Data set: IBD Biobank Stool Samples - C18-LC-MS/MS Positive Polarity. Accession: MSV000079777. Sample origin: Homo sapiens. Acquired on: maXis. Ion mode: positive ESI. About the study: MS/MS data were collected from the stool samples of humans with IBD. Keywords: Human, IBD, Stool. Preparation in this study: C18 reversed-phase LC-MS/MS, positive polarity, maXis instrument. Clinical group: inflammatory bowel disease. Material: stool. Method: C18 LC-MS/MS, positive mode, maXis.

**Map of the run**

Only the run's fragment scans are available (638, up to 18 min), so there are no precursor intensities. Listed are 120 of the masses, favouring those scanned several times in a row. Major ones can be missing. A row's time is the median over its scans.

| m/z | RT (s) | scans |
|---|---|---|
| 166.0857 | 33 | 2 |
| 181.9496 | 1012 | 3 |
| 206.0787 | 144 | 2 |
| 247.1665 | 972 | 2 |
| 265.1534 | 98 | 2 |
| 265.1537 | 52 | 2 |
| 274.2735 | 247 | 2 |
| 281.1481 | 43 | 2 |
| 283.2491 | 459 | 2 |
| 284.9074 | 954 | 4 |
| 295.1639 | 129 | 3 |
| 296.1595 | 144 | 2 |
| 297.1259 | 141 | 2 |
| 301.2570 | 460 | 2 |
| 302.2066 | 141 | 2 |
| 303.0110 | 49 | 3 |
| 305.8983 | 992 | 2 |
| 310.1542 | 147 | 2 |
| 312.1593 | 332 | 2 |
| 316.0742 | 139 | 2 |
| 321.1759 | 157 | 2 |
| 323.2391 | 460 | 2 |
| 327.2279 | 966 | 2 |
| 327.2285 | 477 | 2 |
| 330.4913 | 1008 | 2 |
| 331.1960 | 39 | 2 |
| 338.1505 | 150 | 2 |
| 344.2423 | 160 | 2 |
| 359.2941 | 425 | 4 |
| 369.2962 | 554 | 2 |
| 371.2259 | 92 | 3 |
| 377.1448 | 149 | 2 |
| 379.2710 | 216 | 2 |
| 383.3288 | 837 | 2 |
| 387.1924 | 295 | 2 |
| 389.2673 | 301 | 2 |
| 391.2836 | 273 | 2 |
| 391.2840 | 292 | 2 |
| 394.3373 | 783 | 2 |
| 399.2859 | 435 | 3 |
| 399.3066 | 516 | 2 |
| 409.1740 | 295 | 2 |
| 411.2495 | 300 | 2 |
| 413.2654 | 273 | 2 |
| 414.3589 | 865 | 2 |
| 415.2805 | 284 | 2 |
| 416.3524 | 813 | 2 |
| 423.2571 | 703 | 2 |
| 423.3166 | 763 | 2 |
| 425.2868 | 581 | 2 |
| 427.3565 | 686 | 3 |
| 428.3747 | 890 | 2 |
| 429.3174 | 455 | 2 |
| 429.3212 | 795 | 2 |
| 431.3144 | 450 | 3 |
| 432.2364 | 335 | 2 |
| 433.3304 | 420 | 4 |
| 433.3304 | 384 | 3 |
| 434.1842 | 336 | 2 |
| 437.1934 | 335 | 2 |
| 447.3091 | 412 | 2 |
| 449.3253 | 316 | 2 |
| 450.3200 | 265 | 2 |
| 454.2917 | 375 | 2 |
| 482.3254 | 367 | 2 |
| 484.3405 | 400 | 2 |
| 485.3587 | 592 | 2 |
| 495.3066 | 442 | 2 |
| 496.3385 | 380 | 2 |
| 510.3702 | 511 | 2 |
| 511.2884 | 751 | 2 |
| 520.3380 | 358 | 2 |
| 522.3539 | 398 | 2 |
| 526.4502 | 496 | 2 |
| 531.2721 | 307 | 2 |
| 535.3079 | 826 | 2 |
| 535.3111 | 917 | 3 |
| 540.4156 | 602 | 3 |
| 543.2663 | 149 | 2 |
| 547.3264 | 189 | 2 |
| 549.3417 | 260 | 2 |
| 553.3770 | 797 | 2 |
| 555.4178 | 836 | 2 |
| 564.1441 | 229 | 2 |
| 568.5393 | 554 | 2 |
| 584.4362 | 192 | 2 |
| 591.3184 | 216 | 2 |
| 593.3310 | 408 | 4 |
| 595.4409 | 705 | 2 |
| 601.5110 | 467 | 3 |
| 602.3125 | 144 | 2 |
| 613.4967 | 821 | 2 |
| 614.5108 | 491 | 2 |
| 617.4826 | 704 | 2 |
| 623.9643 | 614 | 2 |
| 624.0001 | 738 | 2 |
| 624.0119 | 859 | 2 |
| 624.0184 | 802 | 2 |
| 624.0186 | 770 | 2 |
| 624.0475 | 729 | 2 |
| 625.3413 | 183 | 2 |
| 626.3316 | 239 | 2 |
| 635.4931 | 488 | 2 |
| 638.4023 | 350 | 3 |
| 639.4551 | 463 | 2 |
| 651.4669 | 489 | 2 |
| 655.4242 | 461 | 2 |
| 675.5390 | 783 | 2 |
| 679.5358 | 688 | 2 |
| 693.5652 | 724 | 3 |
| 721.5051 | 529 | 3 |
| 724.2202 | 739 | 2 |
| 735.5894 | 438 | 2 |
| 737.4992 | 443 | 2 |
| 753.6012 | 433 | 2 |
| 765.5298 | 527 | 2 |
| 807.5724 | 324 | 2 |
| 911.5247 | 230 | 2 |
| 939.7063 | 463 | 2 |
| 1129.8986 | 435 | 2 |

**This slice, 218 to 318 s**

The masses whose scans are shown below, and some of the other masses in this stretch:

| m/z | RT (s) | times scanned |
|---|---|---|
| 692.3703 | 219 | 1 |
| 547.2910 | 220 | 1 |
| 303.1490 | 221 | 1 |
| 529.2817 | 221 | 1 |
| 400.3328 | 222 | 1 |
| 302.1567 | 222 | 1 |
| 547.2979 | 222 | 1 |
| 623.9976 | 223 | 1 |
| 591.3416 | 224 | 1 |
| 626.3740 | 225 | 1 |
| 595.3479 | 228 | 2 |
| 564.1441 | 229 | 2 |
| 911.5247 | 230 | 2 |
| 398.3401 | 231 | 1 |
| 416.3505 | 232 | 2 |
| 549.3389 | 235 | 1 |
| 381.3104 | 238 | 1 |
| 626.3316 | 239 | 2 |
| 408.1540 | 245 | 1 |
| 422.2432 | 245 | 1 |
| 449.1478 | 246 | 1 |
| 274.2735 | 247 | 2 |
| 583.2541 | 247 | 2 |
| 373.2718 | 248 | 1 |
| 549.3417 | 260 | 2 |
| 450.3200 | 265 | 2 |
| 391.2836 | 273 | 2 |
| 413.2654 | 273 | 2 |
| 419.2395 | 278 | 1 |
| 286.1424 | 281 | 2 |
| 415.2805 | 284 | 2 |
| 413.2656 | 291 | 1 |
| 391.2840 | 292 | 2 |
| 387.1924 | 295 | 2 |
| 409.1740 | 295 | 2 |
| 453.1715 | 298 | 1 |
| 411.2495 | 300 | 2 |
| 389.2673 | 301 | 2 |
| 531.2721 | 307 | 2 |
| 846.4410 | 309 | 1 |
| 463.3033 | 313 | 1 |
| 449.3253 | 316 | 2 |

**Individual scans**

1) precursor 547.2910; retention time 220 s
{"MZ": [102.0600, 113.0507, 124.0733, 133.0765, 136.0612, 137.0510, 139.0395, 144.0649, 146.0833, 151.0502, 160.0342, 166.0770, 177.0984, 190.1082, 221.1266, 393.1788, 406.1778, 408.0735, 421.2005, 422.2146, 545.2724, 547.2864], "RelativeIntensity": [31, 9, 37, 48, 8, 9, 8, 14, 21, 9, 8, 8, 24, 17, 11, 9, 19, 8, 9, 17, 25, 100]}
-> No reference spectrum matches. Formula: undetermined. Small ions: 144.0649 C6H10NO3+, 139.0395 C7H7O3+.

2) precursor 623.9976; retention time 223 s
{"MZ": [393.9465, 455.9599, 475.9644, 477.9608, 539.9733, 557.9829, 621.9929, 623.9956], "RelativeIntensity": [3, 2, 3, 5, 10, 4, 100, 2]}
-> Likely inorganic or metal-containing ion.

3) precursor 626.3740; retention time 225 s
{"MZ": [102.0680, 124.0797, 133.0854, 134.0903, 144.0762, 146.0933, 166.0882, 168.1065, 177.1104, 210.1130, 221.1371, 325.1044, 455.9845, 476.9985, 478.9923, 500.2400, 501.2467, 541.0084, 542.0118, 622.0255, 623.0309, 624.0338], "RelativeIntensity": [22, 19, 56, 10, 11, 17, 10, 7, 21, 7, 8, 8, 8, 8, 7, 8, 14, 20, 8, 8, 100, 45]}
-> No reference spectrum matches. Formula: undetermined. Small ions: 144.0762 C5H10N3O2+.

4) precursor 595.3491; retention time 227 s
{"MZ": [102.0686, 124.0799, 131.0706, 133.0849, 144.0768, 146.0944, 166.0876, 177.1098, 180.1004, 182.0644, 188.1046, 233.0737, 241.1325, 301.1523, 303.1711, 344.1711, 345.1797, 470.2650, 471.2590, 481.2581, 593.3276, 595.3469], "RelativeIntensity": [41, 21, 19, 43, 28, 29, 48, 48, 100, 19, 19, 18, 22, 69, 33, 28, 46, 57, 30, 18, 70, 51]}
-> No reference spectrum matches. Formula: undetermined. Small ions: 131.0706 C6H11O3+.

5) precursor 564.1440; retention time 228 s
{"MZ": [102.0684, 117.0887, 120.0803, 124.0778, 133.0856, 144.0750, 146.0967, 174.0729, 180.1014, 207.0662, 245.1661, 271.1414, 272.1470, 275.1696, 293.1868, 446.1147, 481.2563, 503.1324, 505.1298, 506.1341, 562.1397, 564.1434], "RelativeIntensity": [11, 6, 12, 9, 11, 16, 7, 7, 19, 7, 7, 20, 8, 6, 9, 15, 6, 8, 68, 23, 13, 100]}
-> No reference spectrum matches. Formula: undetermined. Small ions: 146.0967 C10H12N+, 120.0803 C8H10N+. Commonly read as 120.0803 (phenylalanine immonium), though other structures fit.

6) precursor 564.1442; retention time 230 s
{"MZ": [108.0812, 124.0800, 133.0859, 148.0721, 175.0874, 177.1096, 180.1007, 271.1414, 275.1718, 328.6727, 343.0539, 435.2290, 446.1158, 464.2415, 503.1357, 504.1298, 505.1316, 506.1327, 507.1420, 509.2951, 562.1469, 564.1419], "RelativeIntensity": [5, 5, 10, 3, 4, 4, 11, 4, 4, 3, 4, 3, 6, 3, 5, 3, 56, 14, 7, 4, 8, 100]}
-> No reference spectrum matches. Formula: undetermined. Small ions: 133.0859 C6H13O3+, 108.0812 C7H10N+. Commonly read as 133.0859 (polyethylene glycol unit), though other structures fit.

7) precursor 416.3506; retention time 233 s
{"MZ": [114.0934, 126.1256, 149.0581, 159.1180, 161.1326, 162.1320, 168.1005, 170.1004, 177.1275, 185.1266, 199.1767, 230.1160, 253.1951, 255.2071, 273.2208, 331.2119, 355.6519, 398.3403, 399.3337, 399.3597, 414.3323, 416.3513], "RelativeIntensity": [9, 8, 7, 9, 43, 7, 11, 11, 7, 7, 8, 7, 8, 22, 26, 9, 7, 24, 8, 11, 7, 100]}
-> [M+H]+ of C27H45NO2; best candidate, uncertain: Tomatidine, CC1CCC2(NC1)OC1CC3C4CCC5CC(O)CCC5(C)C4CCC3(C)C1C2C.

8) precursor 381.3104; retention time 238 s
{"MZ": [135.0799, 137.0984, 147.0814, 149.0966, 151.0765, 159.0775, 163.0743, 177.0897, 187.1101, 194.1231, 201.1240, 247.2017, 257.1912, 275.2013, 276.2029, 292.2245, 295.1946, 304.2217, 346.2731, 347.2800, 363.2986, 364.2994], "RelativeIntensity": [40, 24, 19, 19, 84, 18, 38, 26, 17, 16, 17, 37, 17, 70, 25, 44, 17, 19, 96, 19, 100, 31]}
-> Best ion formula, uncertain: C22H41N2O3+.

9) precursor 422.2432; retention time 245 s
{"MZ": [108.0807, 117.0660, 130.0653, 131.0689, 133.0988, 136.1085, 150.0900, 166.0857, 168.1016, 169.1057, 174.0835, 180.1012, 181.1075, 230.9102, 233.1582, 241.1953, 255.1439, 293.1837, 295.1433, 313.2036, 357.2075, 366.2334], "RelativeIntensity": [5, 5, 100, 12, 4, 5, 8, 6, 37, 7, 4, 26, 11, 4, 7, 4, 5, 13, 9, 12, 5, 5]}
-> Best ion formula, uncertain: C25H32N3O3+.
Fragment ions:
108.0807 C7H10N+
117.0660 C4H9N2O2+
130.0653 C9H8N+
136.1085 C4H14N3O2+
166.0857 C9H12NO2+
168.1016 C9H14NO2+
180.1012 C10H14NO2+
241.1953 C18H25+
293.1837 C16H25N2O3+
295.1433 C18H19N2O2+
313.2036 C20H27NO2+•

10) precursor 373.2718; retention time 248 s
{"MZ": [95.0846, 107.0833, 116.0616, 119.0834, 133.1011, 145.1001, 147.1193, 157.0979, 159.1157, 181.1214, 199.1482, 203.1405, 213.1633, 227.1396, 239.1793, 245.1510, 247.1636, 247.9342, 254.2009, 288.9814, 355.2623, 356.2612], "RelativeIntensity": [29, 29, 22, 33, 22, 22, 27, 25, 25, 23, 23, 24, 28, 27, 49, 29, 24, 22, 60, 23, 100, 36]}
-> Composition C24H37O3+; not identified further. Much of the strong signal is not assigned to this ion.

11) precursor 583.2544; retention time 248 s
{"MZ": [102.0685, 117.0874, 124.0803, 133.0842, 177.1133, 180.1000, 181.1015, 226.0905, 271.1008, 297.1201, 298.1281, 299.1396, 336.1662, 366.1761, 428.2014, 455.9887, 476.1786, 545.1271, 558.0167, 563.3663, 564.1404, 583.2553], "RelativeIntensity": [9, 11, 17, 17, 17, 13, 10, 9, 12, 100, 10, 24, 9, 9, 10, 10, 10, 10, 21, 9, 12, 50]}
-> Best ion formula, uncertain: C33H35N4O6+.
Fragment ions:
180.1000 C8H12N4O+•
181.1015 C14H13+
298.1281 C14H20NO6+
299.1396 C17H19N2O3+
428.2014 C31H26NO+
476.1786 C26H26N3O6+
583.2553 C33H35N4O6+ precursor

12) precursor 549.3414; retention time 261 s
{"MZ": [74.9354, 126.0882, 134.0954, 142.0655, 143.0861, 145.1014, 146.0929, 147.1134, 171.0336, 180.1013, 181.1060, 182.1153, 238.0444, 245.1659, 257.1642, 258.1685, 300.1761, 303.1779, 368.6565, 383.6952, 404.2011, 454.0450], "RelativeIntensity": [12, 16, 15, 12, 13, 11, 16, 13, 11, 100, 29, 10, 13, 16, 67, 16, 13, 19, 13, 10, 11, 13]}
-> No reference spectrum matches. Formula: undetermined. Small ions: 145.1014 C11H13+, 143.0861 C11H11+, 142.0655 C10H8N+, 134.0954 C9H12N+.

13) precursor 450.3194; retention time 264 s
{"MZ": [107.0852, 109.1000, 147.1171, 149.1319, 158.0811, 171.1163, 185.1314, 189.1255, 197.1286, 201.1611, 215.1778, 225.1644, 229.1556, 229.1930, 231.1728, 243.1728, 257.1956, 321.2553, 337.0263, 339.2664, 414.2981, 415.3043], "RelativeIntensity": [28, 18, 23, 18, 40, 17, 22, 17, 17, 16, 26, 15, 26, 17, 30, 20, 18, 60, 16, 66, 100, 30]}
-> C26H43NO5, [M+H]+: glycodeoxycholic acid or an isomer (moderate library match). CC(CCC(=O)NCC(=O)O)C1CCC2C3CCC4CC(O)CCC4(C)C3CC(O)C12C.
Fragment ions:
107.0852 C8H11+
109.1000 C8H13+
147.1171 C11H15+
149.1319 C11H17+
158.0811 C7H12NO3+
185.1314 C14H17+
215.1778 C16H23+
225.1644 C17H21+
231.1728 C16H23O+
243.1728 C17H23O+
321.2553 C24H33+
339.2664 C24H35O+
414.2981 C26H40NO3+ loss of 2 H2O

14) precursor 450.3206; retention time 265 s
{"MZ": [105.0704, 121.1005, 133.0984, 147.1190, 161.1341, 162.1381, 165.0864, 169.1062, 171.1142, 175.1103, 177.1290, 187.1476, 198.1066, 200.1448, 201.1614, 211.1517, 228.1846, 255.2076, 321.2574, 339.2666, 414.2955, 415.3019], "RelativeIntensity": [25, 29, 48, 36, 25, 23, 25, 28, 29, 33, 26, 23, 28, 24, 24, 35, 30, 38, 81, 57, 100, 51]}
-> Composition C26H44NO5+; not identified further. Much of the strong signal is not assigned to this ion.

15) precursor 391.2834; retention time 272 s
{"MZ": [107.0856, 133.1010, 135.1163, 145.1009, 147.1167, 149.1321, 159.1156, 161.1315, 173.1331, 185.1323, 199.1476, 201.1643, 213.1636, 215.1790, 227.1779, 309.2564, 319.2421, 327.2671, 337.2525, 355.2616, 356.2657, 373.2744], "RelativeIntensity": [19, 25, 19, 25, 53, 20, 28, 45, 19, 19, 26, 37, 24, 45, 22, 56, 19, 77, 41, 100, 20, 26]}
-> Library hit: 12-Ketolithocholic acid; C24H38O4; [M+H]+; CC(CCC(=O)O)C1CCC2C3CCC4CC(O)CCC4(C)C3CC(=O)C12C.
Fragment ions:
107.0856 C8H11+
133.1010 C10H13+
135.1163 C10H15+
145.1009 C11H13+
147.1167 C11H15+
149.1321 C11H17+
159.1156 C12H15+
161.1315 C12H17+
173.1331 C13H17+
185.1323 C14H17+
199.1476 C15H19+
201.1643 C15H21+
213.1636 C16H21+
215.1790 C16H23+
227.1779 C17H23+
309.2564 C23H33+
319.2421 C24H31+
327.2671 C23H35O+ loss of CH2O2 + H2O
337.2525 C24H33O+ loss of 3 H2O
355.2616 C24H35O2+ loss of 2 H2O
373.2744 C24H37O3+ loss of H2O

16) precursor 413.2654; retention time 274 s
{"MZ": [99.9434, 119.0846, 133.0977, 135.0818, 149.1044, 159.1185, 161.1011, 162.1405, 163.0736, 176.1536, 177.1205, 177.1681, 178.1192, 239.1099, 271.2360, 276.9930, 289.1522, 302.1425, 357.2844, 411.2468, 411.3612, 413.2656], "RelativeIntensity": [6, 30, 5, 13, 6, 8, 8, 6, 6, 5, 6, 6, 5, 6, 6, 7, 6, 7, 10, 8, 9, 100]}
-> Comes out with scan 15, and the two masses fit one molecule, C24H38O4, as [M+H]+ there and [M+Na]+ here. So this ion is probably C24H38NaO4+.

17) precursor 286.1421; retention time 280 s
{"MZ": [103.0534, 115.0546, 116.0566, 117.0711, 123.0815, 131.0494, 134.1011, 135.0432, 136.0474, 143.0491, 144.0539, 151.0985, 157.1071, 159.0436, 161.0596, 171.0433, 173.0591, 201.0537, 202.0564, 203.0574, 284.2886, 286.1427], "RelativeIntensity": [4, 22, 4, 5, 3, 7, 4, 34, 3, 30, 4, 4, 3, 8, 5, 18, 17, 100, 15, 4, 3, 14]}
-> Formula C17H19NO3, ion [M+H]+. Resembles Piperine (O=C(C=CC=Cc1ccc2c(c1)OCO2)N1CCCCC1) but not peak for peak; possibly an isomer. Compound class: Alkaloids and derivatives.
Fragment ions:
103.0534 C8H7+
115.0546 C9H7+
131.0494 C9H7O+
135.0432 C8H7O2+
143.0491 C10H7O+
159.0436 C10H7O2+
171.0433 C11H7O2+
173.0591 C11H9O2+
201.0537 C12H9O3+ loss of C5H11N
286.1427 C17H20NO3+ precursor

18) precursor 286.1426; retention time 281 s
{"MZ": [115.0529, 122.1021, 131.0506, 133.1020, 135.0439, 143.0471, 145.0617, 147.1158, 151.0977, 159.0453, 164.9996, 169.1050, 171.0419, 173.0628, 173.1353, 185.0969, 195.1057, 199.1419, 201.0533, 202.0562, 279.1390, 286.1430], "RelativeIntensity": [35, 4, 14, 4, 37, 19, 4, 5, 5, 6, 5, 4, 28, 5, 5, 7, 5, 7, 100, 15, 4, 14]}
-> Composition C17H20NO3+; not identified further. A better scan would help confirm this.
Fragment ions:
135.0439 C8H7O2+
147.1158 C11H15+
201.0533 C12H9O3+ loss of C5H11N
286.1430 C17H20NO3+ precursor

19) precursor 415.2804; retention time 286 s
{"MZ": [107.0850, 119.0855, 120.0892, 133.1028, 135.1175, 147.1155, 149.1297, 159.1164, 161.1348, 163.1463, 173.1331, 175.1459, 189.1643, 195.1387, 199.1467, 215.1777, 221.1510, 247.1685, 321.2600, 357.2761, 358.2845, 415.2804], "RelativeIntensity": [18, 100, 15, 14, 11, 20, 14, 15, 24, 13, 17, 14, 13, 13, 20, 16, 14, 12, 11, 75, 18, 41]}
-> Level 3: C24H40O4 | [M+Na]+ | ChenoDeoxyCholic acid or isomer | CC(CCC(=O)O)C1CCC2C3C(O)CC4CC(O)CCC4(C)C3CCC12C.
Fragment ions:
107.0850 C8H11+
119.0855 C9H11+
135.1175 C10H15+
159.1164 C12H15+
173.1331 C13H17+
189.1643 C14H21+
195.1387 C12H19O2+
199.1467 C15H19+
221.1510 C12H22NaO2+
247.1685 C16H23O2+
415.2804 C24H40NaO4+ precursor

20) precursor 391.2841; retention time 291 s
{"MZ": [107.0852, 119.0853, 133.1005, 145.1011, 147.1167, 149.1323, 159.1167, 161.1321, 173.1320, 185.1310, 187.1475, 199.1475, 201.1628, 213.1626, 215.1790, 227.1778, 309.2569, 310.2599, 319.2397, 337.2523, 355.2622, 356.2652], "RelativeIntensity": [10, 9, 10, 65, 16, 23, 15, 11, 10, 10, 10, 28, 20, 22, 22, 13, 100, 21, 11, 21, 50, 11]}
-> [M+H]+ of 12-Ketolithocholic acid (C24H38O4); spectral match. CC(CCC(=O)O)C1CCC2C3CCC4CC(O)CCC4(C)C3CC(=O)C12C Regioisomers cannot be ruled out by MS2. Class: Lipids and lipid-like molecules / Steroids and steroid derivatives.
Fragment ions:
107.0852 C8H11+
119.0853 C9H11+
133.1005 C10H13+
145.1011 C11H13+
147.1167 C11H15+
149.1323 C11H17+
159.1167 C12H15+
161.1321 C12H17+
173.1320 C13H17+
185.1310 C14H17+
187.1475 C14H19+
199.1475 C15H19+
201.1628 C15H21+
213.1626 C16H21+
215.1790 C16H23+
227.1778 C17H23+
309.2569 C23H33+
319.2397 C24H31+
337.2523 C24H33O+ loss of 3 H2O
355.2622 C24H35O2+ loss of 2 H2O

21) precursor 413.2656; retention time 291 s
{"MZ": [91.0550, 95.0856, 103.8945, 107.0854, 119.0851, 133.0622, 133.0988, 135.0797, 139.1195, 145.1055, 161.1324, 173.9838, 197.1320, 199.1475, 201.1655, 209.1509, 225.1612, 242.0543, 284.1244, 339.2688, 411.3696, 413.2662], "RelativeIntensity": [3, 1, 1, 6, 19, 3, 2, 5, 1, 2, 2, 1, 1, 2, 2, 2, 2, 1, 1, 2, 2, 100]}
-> Appears at about the same time as scan 20, and together they fit one molecule, C24H38O4, as [M+H]+ there and [M+Na]+ here. So this ion is probably C24H38NaO4+.
Fragment ions:
91.0550 C7H7+
95.0856 C7H11+
107.0854 C8H11+
119.0851 C9H11+
133.0622 C7H10NaO+
135.0797 C9H11O+
161.1324 C12H17+
197.1320 C15H17+
199.1475 C15H19+
209.1509 C11H22NaO2+
339.2688 C24H35O+
413.2662 C24H38NaO4+ precursor

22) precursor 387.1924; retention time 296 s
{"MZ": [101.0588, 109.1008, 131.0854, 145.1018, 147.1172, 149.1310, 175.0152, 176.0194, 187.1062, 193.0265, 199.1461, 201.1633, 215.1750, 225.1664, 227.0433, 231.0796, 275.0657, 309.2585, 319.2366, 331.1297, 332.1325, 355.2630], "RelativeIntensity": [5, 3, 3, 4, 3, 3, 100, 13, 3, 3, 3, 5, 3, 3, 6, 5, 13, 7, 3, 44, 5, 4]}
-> Best ion formula, uncertain: C19H32O6P+.
Chance of each structure for C19H31O6P [M+H]+:
CC(C)(C)c1ccc(OP2(=O)OCC(CO)(CO)CO2)c(C(C)(C)C)c1 (in silico), p=18%
other, p=82%
Fragment ions:
101.0588 C5H9O2+
175.0152 C6H8O4P+
201.1633 C15H21+
275.0657 C11H16O6P+
331.1297 C15H24O6P+ loss of C4H8

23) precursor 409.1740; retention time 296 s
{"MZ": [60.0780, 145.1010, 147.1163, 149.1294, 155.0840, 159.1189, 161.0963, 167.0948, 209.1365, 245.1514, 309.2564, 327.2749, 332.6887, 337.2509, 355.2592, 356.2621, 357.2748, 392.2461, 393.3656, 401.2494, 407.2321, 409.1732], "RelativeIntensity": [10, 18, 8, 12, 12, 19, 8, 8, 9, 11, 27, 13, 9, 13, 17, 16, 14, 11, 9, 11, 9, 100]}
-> Best ion formula, uncertain: C21H26N2NaO5+. Another ion of the same compound would help confirm this.

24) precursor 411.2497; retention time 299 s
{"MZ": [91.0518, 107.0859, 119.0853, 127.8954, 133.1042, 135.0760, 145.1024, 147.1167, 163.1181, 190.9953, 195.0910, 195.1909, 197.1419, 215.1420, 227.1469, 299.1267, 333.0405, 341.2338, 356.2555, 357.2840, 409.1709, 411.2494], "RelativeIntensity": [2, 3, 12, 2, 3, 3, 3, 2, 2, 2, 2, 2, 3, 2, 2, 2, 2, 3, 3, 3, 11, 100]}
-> Best ion formula, uncertain: C24H36NaO4+.

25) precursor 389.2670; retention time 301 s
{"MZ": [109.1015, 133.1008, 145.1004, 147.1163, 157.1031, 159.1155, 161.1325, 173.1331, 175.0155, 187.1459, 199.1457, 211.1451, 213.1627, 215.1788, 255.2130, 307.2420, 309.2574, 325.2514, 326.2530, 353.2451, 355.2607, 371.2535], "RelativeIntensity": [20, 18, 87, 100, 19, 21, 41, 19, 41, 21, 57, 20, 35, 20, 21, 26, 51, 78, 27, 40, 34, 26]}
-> Composition C24H37O4+; not identified further. Class: Steroids and steroid derivatives.
Fragment ions:
109.1015 C8H13+
133.1008 C10H13+
145.1004 C11H13+
147.1163 C11H15+
161.1325 C12H17+
173.1331 C13H17+
213.1627 C16H21+
215.1788 C16H23+
307.2420 C23H31+
309.2574 C23H33+ loss of CH4O4
325.2514 C23H33O+ loss of CH2O2 + H2O
353.2451 C24H33O2+ loss of 2 H2O

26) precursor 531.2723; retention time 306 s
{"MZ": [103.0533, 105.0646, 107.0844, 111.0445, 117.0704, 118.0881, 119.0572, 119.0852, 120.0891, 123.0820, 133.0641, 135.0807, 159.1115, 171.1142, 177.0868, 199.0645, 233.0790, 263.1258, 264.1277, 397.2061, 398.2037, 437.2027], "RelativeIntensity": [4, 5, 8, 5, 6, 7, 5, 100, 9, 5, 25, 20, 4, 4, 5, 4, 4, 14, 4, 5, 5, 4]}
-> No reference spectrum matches. Formula: undetermined. Small ions: 135.0807 C9H11O+, 119.0852 C9H11+, 117.0704 C9H9+, 111.0445 C6H7O2+, 107.0844 C8H11+.

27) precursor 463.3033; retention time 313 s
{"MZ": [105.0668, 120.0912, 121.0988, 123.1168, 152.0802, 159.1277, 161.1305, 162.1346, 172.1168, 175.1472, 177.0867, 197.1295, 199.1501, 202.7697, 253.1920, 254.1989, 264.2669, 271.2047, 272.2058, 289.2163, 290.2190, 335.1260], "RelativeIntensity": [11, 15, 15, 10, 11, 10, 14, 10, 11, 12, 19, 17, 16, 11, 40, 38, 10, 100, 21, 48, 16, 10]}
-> Composition C27H43O6+; not identified further. Much of the strong signal is not assigned to this ion.

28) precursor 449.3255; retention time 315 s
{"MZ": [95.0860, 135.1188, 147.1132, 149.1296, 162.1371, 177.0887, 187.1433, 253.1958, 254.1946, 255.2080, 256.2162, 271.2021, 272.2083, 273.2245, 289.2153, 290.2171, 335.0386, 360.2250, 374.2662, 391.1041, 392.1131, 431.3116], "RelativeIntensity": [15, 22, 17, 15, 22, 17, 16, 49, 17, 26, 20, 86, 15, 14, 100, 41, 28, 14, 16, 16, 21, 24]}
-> Composition C27H45O5+; not identified further. Much of the strong signal is not assigned to this ion.

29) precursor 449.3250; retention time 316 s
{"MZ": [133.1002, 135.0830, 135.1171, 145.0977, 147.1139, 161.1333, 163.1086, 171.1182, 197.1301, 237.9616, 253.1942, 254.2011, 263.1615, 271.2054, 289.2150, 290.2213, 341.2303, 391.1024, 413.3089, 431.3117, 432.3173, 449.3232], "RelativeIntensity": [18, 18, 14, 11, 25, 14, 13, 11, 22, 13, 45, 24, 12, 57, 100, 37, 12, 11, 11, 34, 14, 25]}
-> Best ion formula, uncertain: C27H45O5+.

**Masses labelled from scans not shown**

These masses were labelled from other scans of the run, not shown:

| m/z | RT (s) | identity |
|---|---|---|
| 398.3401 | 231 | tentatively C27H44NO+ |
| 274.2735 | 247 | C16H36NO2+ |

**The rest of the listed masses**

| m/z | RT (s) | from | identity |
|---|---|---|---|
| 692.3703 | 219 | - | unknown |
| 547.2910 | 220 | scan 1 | unknown |
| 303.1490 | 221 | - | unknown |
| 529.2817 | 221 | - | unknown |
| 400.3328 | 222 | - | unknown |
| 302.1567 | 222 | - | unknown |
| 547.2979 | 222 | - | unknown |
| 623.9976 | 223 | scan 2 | probably an inorganic or metal-containing ion |
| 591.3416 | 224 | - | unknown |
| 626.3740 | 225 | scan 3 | unknown |
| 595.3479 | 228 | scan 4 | unknown |
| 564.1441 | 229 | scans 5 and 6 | unknown |
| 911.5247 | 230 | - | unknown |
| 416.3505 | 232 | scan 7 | tentatively Tomatidine, C27H45NO2 [M+H]+ |
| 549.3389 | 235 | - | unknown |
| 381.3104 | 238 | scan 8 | tentatively C22H41N2O3+ |
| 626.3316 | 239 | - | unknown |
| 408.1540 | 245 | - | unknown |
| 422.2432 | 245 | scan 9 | tentatively C25H32N3O3+ |
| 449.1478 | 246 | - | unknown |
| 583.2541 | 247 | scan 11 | tentatively C33H35N4O6+ |
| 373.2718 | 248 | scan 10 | probably C24H37O3+ (the spectrum may be mixed) |
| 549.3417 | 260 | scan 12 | unknown |
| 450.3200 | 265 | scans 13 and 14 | tentatively glycodeoxycholic acid or an isomer, C26H43NO5 [M+H]+ |
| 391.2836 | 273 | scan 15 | putatively 12-Ketolithocholic acid, C24H38O4 [M+H]+ |
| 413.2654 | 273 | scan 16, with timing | probably [M+Na]+ of the molecule that gives 391.2836 (putatively 12-Ketolithocholic acid) |
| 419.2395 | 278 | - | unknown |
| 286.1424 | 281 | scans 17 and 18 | tentatively Piperine or an isomer, C17H19NO3 [M+H]+ |
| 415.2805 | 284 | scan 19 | tentatively ChenoDeoxyCholic acid or an isomer, C24H40O4 [M+Na]+ |
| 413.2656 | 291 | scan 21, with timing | probably [M+Na]+ of the molecule that gives 391.2840 (putatively 12-Ketolithocholic acid) |
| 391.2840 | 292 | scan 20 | putatively 12-Ketolithocholic acid, C24H38O4 [M+H]+ |
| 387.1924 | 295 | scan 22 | tentatively C19H32O6P+ |
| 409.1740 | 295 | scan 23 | tentatively C21H26N2NaO5+ |
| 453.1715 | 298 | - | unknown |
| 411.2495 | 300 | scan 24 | tentatively C24H36NaO4+ |
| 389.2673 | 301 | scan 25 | C24H37O4+ |
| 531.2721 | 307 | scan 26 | unknown |
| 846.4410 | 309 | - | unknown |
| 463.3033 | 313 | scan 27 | probably C27H43O6+ (the spectrum may be mixed) |
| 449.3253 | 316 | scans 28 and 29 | probably C27H45O5+ (the spectrum may be mixed) |

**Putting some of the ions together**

- At 273 s, 2 masses probably come from one molecule, putatively 12-Ketolithocholic acid (C24H38O4): 391.2836 [M+H]+ and 413.2654 [M+Na]+.
- At 292 s, 2 masses probably come from one molecule, putatively 12-Ketolithocholic acid (C24H38O4): 391.2840 [M+H]+ and 413.2656 [M+Na]+.